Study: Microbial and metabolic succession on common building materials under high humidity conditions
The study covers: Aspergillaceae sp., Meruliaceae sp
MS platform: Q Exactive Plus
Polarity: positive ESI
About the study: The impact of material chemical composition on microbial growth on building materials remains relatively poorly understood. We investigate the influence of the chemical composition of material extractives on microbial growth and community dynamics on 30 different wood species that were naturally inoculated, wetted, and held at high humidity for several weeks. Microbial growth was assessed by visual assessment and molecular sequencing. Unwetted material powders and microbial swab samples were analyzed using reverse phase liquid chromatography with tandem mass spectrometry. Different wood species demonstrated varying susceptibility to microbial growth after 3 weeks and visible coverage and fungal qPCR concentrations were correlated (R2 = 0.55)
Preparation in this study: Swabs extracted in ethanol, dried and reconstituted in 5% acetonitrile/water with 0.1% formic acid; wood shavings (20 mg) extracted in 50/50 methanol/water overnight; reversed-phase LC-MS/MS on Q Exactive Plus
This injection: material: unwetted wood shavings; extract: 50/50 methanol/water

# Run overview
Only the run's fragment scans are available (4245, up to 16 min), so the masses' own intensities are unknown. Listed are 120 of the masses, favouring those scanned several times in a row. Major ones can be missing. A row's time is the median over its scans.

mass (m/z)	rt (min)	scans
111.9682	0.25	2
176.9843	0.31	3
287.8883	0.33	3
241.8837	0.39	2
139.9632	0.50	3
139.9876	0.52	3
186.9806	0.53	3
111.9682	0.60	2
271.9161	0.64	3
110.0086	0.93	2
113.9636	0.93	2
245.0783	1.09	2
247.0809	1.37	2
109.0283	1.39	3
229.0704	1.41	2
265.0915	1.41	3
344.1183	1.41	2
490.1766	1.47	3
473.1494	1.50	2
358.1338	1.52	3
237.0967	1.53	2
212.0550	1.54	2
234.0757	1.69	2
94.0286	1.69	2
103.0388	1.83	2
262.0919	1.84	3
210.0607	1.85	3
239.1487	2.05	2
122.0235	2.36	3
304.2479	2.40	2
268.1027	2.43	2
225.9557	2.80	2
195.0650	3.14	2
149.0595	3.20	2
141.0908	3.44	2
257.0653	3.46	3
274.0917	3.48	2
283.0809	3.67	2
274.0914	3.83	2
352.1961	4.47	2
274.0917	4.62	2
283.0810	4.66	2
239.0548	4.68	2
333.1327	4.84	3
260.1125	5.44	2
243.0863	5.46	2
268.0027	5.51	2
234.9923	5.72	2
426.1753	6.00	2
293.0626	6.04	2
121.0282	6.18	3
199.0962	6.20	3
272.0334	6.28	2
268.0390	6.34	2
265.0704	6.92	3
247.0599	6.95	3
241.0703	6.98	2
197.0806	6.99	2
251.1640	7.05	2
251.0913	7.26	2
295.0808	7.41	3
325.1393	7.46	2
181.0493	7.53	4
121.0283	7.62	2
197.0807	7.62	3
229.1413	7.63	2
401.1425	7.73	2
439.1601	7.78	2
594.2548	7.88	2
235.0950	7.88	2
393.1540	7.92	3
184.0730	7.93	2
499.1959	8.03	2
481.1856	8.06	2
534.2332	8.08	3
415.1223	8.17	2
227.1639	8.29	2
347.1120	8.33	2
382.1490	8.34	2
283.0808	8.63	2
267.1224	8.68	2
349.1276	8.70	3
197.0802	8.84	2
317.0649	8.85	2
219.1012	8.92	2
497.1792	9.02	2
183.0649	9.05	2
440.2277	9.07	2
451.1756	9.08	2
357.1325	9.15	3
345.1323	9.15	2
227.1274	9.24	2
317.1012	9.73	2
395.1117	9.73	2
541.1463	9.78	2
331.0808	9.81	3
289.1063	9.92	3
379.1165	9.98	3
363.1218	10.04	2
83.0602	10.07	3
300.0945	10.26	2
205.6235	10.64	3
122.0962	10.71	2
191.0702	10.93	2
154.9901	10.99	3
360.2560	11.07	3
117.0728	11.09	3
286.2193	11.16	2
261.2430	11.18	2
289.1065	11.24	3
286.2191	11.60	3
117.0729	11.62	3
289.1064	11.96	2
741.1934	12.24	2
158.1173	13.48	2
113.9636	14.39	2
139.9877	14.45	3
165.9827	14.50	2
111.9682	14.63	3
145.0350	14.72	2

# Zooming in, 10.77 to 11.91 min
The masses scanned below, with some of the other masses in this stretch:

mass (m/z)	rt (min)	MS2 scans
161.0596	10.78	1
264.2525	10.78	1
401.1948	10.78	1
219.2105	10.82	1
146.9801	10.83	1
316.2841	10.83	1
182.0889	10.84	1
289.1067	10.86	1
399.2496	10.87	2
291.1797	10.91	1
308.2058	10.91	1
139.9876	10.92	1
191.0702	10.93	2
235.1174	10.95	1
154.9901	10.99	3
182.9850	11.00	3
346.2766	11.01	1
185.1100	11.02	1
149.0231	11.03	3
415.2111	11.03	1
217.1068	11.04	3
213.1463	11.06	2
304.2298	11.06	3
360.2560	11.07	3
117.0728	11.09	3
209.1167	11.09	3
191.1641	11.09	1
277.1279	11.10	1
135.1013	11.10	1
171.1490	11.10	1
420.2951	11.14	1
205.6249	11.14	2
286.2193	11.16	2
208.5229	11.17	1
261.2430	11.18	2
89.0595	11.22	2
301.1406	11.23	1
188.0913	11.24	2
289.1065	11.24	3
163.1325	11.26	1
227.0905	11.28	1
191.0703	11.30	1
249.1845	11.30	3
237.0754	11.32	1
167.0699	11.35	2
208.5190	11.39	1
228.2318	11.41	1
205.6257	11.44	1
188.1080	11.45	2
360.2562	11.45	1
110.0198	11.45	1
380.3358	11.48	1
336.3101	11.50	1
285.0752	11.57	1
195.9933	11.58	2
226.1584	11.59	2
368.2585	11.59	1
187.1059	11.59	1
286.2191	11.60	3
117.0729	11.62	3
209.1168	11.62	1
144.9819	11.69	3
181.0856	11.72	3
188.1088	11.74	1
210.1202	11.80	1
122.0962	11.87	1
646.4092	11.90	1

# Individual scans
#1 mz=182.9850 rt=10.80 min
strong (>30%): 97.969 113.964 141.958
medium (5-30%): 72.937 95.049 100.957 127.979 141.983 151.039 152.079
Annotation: Likely inorganic or metal-containing ion.

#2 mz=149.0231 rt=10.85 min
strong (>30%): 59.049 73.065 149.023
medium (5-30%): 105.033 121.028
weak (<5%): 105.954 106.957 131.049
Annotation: The ion is C8H5O3+. A better scan would help confirm this. Much of the strong signal is not assigned to this ion.

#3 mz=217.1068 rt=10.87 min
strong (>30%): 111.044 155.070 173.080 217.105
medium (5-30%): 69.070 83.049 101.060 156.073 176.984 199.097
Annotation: [M+H]+ of C10H16O5; a weak lead is Lactone G (AA-DEG), O=C1CCCCC(=O)OCCOCCO1 or something close to it.
Ranked candidates:
  Lactone G (AA-DEG), O=C1CCCCC(=O)OCCOCCO1 as [M+H]+ 0.46
  bis(2-hydroxyethyl) hexanedioate, O=C(CCCCC(=O)OCCO)OCCO as [M+H-H2O]+ 0.07
  6-[2-(2-hydroxyethoxy)ethoxy]-6-oxohexanoic acid, O=C(O)CCCCC(=O)OCCOCCO as [M+H-H2O]+ 0.06
  something else 0.41
Assigned peaks:
  69.070: C5H9+
  83.049: C5H7O+
  101.060: C5H9O2+
  111.044: C6H7O2+
  155.070: C8H11O3+ loss of C2H6O2
  173.080: C8H13O4+ loss of C2H4O
  199.097: C10H15O4+ loss of H2O
  217.105: C10H17O5+ precursor

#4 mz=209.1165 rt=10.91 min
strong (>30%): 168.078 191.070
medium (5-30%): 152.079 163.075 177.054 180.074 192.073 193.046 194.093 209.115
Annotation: C12H17O3+; most likely C12H16O3 as [M+H]+. No structure assigned.

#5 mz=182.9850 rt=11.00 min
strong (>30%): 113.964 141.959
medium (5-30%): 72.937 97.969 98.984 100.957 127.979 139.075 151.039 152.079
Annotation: Likely inorganic or metal-containing ion.

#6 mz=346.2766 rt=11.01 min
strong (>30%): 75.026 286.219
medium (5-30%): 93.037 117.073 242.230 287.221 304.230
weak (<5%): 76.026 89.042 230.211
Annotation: Precursor loses C3H6 to 304.230. Ranked ion formulas (unconfirmed): C19H40NO2S+ 0.21. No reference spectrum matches.

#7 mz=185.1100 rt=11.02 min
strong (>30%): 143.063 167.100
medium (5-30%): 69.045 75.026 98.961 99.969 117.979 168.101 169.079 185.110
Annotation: Precursor loses H2O to 167.100, C3H6 to 143.063. Small ions: 69.045 C3H5N2+. Formula: undetermined. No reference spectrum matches.

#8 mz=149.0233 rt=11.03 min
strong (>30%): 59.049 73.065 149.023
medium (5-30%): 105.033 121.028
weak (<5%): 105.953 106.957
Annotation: The ion is C8H5O3+. A better scan would help confirm this. Much of the strong signal is not assigned to this ion.

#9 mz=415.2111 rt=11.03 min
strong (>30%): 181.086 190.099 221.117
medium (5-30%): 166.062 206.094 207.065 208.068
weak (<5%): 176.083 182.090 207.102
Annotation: Level 3: related to the [M+H]+ ion of Duartin, Dimethyl Ether, COc1ccc2c(c1OC)OCC(c1ccc(OC)c(OC)c1OC)C2, with +C4H6 (+54.0470 Da). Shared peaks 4, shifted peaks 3. Ion C24H31O6+, neutral C24H30O6. The link is tentative.
Assigned peaks:
  181.086: C10H13O3+
  190.099: C12H14O2+•
  206.094: C12H14O3+•
  207.102: C12H15O3+
  221.117: C13H17O3+

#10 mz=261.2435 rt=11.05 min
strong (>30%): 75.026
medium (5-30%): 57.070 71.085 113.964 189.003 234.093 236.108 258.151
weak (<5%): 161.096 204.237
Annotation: Small ions: 71.085 C5H11+, 57.070 C4H9+. Formula: undetermined. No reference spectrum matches.

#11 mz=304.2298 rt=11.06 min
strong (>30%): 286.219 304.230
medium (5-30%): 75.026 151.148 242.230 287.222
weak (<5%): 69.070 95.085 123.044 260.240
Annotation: Precursor loses H2O to 286.219. Ranked ion formulas (unconfirmed): C16H34NO2S+ 0.73. The first would be C16H33NO2S as [M+H]+. Assuming C16H34NO2S+: fragments: 286.219 C16H32NOS+, 151.148 C11H19+, 75.026 C3H7S+. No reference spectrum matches.

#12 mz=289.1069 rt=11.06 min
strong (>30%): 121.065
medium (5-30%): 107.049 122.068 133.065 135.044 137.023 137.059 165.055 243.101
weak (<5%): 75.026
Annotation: [M+H]+ of C16H16O5; a weak lead is 2',4',alpha-Trihydroxy-4-methoxydihydrochalcone, COc1ccc(CC(O)C(=O)c2ccc(O)cc2O)cc1 or something close to it.
Ranked candidates for C16H16O5 [M+H]+:
  2',4',alpha-Trihydroxy-4-methoxydihydrochalcone, COc1ccc(CC(O)C(=O)c2ccc(O)cc2O)cc1 0.42
  something else 0.58
Assigned peaks:
  107.049: C7H7O+
  121.065: C8H9O+
  133.065: C9H9O+
  135.044: C8H7O2+
  137.023: C7H5O3+
  137.059: C8H9O2+
  165.055: C9H9O3+
  243.101: C15H15O3+ loss of CH2O2

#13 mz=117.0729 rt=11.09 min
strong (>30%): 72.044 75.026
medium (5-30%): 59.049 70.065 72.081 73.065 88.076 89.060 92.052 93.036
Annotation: Precursor loses C3H6 to 75.026. Formula: undetermined. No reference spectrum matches.

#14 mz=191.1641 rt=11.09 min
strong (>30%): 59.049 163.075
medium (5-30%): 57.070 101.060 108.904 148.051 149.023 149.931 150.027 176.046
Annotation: C10H23O3+; most likely C10H22O3 as [M+H]+. No structure assigned. A better scan would help confirm this.
Ranked candidates for C10H22O3 [M+H]+:
  1-(1-butoxypropan-2-yloxy)propan-2-ol, CCCCOCC(C)OCC(C)O 0.15
  3-(3-butoxypropoxy)propan-1-ol, CCCCOCCCOCCCO (in silico) 0.03
  something else 0.82
Assigned peaks:
  57.070: C4H9+
  59.049: C3H7O+
  101.060: C5H9O2+

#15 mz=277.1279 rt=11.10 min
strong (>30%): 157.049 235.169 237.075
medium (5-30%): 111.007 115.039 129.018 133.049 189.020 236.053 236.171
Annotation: Tentatively Triethyl citrate, CCOC(=O)CC(O)(CC(=O)OCC)C(=O)OCC (C12H20O7, [M+H]+). Likely class: Carboxylic acids and derivatives.
Ranked candidates for C12H20O7 [M+H]+:
  Triethyl citrate, CCOC(=O)CC(O)(CC(=O)OCC)C(=O)OCC 0.70
  CCOC(=O)CC(O)(CC(=O)OCC(C)C)C(=O)O 0.07
  something else 0.23
Assigned peaks:
  111.007: C5H3O3+
  115.039: C5H7O3+
  129.018: C5H5O4+
  133.049: C5H9O4+
  157.049: C7H9O4+

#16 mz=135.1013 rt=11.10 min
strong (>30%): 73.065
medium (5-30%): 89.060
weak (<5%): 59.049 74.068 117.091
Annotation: [M+H]+ of C6H14O3, probably 2-(2-Ethoxyethoxy)ethanol, CCOCCOCCO. Likely class: Organooxygen compounds.
Ranked candidates for C6H14O3 [M+H]+:
  2-(2-Ethoxyethoxy)ethanol, CCOCCOCCO 0.80
  something else 0.20
Assigned peaks:
  73.065: C4H9O+ from *CCOCC
  89.060: C4H9O2+ loss of C2H6O

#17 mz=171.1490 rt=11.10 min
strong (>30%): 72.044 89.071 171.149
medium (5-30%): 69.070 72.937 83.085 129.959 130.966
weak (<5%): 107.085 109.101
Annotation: [M+H]+ of C9H18N2O; a weak lead is 3-Cyclohexyl-1,1-dimethylurea, CN(C)C(=O)NC1CCCCC1 or something close to it.
Ranked candidates for C9H18N2O [M+H]+:
  3-Cyclohexyl-1,1-dimethylurea, CN(C)C(=O)NC1CCCCC1 0.40
  something else 0.60
Assigned peaks:
  69.070: C5H9+
  72.044: C3H6NO+ loss of C6H13N
  83.085: C6H11+ loss of C3H8N2O
  89.071: C3H9N2O+ loss of C6H10
  107.085: C8H11+
  109.101: C8H13+ loss of CH6N2O
  171.149: C9H19N2O+ precursor

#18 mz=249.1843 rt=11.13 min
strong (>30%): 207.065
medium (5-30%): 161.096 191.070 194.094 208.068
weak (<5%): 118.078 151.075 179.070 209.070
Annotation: Best ion formula, uncertain: C16H25O2+. A better scan would help confirm this. Much of the strong signal is not assigned to this ion.

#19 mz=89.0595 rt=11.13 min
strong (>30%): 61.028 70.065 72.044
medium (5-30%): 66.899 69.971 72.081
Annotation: Precursor loses C2H4 to 61.028. Small ions: 61.028 C2H5O2+. Formula: undetermined. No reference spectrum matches.

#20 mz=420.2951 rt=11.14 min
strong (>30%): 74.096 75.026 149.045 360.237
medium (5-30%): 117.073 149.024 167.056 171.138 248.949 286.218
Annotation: Ranked ion formulas (unconfirmed): C22H46NO2S2+ 0.58. The first would be C22H45NO2S2 as [M+H]+. Assuming C22H46NO2S2+: fragments: 360.237 C19H38NOS2+, 286.218 C16H32NOS+, 171.138 C10H19O2+, 167.056 C6H15OS2+, 149.045 C6H13S2+, 117.073 C6H13S+, 75.026 C3H7S+, 74.096 C4H12N+. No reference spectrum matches.

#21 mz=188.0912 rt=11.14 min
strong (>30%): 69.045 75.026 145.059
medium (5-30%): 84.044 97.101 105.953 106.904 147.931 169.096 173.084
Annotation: Small ions: 84.044 C4H6NO+, 69.045 C3H5N2+. Possible markers: 84.044 (glutamate or glutamine fragment). Formula: undetermined. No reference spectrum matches.

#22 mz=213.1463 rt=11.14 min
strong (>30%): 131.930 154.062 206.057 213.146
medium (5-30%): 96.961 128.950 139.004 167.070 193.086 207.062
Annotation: Best ion formula, uncertain: C10H22NaO3+. This ion alone may not settle the call. Much of the strong signal is not assigned to this ion.

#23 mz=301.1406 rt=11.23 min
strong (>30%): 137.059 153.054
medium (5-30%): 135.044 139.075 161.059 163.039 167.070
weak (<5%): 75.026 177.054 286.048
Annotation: Best ion formula, uncertain: C16H22NaO4+.
Assigned peaks:
  135.044: C8H7O2+
  137.059: C8H9O2+
  139.075: C8H11O2+
  153.054: C8H9O3+
  161.059: C10H9O2+
  163.039: C9H7O3+
  167.070: C9H11O3+

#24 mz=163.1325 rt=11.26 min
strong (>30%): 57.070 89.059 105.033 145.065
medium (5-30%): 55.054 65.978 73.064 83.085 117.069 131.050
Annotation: C8H19O3+; most likely C8H18O3 as [M+H]+. No structure assigned.

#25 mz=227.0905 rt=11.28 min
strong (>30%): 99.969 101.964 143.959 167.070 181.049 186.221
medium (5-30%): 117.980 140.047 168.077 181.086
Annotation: C11H15O5+; most likely C11H14O5 as [M+H]+. No structure assigned. Much of the strong signal is not assigned to this ion.

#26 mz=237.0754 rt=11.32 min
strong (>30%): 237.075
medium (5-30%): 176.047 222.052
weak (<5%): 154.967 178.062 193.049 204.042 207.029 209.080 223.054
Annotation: C12H12O5, seen as [M+H]+. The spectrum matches 6,7,8-trimethoxychromen-2-one, COc1cc2ccc(=O)oc2c(OC)c1OC (MSI level 2). Class: Phenylpropanoids and polyketides / Coumarins and derivatives.
Assigned peaks:
  176.047: C10H8O3+•
  178.062: C10H10O3+•
  193.049: C10H9O4+ loss of C2H4O
  204.042: C11H8O4+•
  207.029: C10H7O5+ loss of C2H6
  209.080: C11H13O4+ loss of CO
  222.052: C11H10O5+•
  237.075: C12H13O5+ precursor

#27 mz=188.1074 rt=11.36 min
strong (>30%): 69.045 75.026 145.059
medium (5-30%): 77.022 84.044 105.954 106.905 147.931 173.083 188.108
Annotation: Small ions: 84.044 C4H6NO+. Possible markers: 84.044 (glutamate or glutamine fragment). Formula: undetermined. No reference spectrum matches.

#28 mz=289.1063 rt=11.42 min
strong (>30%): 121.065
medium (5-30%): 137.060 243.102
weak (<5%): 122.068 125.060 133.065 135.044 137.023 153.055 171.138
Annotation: [M+H]+ of C16H16O5; a weak lead is 2',4',alpha-Trihydroxy-4-methoxydihydrochalcone, COc1ccc(CC(O)C(=O)c2ccc(O)cc2O)cc1 or something close to it.
Ranked candidates for C16H16O5 [M+H]+:
  2',4',alpha-Trihydroxy-4-methoxydihydrochalcone, COc1ccc(CC(O)C(=O)c2ccc(O)cc2O)cc1 0.42
  something else 0.58
Assigned peaks:
  121.065: C8H9O+
  133.065: C9H9O+
  135.044: C8H7O2+
  137.023: C7H5O3+
  137.060: C8H9O2+
  153.055: C8H9O3+
  243.102: C15H15O3+ loss of CH2O2

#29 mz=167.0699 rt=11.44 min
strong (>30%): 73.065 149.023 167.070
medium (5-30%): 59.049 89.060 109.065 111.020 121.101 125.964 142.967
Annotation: The ion is C9H11O3+. May be an in-source fragment.

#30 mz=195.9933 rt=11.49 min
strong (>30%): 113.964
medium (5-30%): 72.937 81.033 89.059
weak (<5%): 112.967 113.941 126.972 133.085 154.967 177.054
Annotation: Likely inorganic or metal-containing ion. A better scan would help confirm this.

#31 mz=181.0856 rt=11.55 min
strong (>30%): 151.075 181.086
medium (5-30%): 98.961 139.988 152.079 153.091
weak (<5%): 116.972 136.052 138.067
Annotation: Tentatively (2,4,5-trimethoxyphenyl)methanol, COc1cc(OC)c(OC)cc1CO (C10H14O4, [M+H-H2O]+).
Ranked candidates for C10H14O4 [M+H-H2O]+:
  (2,4,5-trimethoxyphenyl)methanol, COc1cc(OC)c(OC)cc1CO 0.64
  (2,3,6-trimethoxyphenyl)methanol, COc1ccc(OC)c(OC)c1CO 0.08
  something else 0.28
Assigned peaks:
  151.075: C9H11O2+ loss of CH2O
  153.091: C9H13O2+ loss of CO
  181.086: C10H13O3+ precursor

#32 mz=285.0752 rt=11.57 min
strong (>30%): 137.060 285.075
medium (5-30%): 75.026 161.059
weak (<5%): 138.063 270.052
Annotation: C16H13O5+; most likely C16H12O5 as [M+H]+. No structure assigned.
Assigned peaks:
  137.060: C8H9O2+
  161.059: C10H9O2+
  285.075: C16H13O5+ precursor

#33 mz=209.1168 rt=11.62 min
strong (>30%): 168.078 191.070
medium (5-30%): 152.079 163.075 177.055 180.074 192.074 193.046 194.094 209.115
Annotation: C12H17O3+; most likely C12H16O3 as [M+H]+. No structure assigned.

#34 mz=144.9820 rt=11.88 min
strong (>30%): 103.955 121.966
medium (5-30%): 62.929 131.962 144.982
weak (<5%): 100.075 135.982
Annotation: Likely inorganic or metal-containing ion.

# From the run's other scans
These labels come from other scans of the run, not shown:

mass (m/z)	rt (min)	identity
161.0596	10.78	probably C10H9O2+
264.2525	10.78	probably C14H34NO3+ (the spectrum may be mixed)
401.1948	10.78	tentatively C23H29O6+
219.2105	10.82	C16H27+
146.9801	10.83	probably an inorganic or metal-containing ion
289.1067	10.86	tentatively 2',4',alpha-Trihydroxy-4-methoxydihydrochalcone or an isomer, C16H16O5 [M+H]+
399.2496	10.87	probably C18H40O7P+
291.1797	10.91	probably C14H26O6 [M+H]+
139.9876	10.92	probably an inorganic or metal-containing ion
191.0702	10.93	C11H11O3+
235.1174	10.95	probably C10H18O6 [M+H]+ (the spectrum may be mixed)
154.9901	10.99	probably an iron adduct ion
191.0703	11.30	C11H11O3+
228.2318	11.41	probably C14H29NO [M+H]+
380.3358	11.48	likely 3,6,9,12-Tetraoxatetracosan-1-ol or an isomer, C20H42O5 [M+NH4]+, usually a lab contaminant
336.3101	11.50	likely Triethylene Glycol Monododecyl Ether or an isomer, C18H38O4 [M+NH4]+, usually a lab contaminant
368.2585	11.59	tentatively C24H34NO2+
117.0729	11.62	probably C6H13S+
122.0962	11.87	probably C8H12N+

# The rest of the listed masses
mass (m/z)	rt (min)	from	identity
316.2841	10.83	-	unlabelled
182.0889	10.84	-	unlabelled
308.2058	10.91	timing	probably [M+NH4]+ of the molecule that gives 291.1797 (C14H26O6)
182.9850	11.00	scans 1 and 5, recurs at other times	probably an inorganic or metal-containing ion (perhaps background, or a peak's tail)
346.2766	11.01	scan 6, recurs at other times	unlabelled (perhaps background, or a peak's tail)
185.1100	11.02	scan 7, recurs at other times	unlabelled (perhaps background, or a peak's tail)
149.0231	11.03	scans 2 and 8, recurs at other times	probably C8H5O3+ (the spectrum may be mixed) (perhaps background, or a peak's tail)
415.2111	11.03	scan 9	probably C24H30O6 [M+H]+
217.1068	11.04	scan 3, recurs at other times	tentatively Lactone G (AA-DEG) or an isomer, C10H16O5 [M+H]+, usually a lab contaminant (perhaps background, or a peak's tail)
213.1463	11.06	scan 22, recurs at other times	tentatively C10H22NaO3+ (the spectrum may be mixed) (perhaps background, or a peak's tail)
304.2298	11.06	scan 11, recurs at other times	unlabelled (perhaps background, or a peak's tail)
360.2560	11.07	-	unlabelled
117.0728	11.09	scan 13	unlabelled
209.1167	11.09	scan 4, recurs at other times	probably C12H16O3 [M+H]+ (perhaps background, or a peak's tail)
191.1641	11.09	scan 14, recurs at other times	probably C10H22O3 [M+H]+ (perhaps background, or a peak's tail)
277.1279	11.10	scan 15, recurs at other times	tentatively Triethyl citrate, C12H20O7 [M+H]+, usually a lab contaminant (perhaps background, or a peak's tail)
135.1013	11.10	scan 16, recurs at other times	likely 2-(2-Ethoxyethoxy)ethanol, C6H14O3 [M+H]+, usually a lab contaminant (perhaps background, or a peak's tail)
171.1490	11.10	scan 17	tentatively 3-Cyclohexyl-1,1-dimethylurea or an isomer, C9H18N2O [M+H]+
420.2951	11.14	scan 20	unlabelled
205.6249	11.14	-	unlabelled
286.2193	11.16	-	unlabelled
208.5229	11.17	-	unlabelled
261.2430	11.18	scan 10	unlabelled
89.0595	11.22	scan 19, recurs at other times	unlabelled (perhaps background, or a peak's tail)
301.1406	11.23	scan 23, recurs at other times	tentatively C16H22NaO4+ (perhaps background, or a peak's tail)
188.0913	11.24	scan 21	unlabelled
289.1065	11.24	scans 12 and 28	tentatively 2',4',alpha-Trihydroxy-4-methoxydihydrochalcone or an isomer, C16H16O5 [M+H]+
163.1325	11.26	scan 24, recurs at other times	probably C8H18O3 [M+H]+ (perhaps background, or a peak's tail)
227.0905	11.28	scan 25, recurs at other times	probably C11H14O5 [M+H]+ (the spectrum may be mixed) (perhaps background, or a peak's tail)
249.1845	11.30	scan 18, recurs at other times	tentatively C16H25O2+ (the spectrum may be mixed) (perhaps background, or a peak's tail)
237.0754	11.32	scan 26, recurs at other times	putatively 6,7,8-trimethoxychromen-2-one, C12H12O5 [M+H]+ (perhaps background, or a peak's tail)
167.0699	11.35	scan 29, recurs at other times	probably C9H11O3+ (perhaps background, or a peak's tail)
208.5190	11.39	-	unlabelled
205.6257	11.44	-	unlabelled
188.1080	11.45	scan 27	unlabelled
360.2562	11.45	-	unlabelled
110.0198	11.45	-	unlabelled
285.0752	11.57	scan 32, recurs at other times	probably C16H12O5 [M+H]+ (perhaps background, or a peak's tail)
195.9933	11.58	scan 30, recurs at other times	probably an inorganic or metal-containing ion (perhaps background, or a peak's tail)
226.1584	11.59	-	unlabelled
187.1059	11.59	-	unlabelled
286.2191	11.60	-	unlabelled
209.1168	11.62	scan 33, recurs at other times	probably C12H16O3 [M+H]+ (perhaps background, or a peak's tail)
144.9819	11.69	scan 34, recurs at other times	probably an inorganic or metal-containing ion (perhaps background, or a peak's tail)
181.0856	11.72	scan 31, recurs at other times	tentatively (2,4,5-trimethoxyphenyl)methanol, C10H14O4 [M+H-H2O]+ (perhaps background, or a peak's tail)
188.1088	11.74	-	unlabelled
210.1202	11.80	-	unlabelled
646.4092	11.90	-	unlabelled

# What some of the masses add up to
- At 10.91 min, 2 masses probably come from one molecule, C14H26O6: 291.1797 [M+H]+ and 308.2058 [M+NH4]+.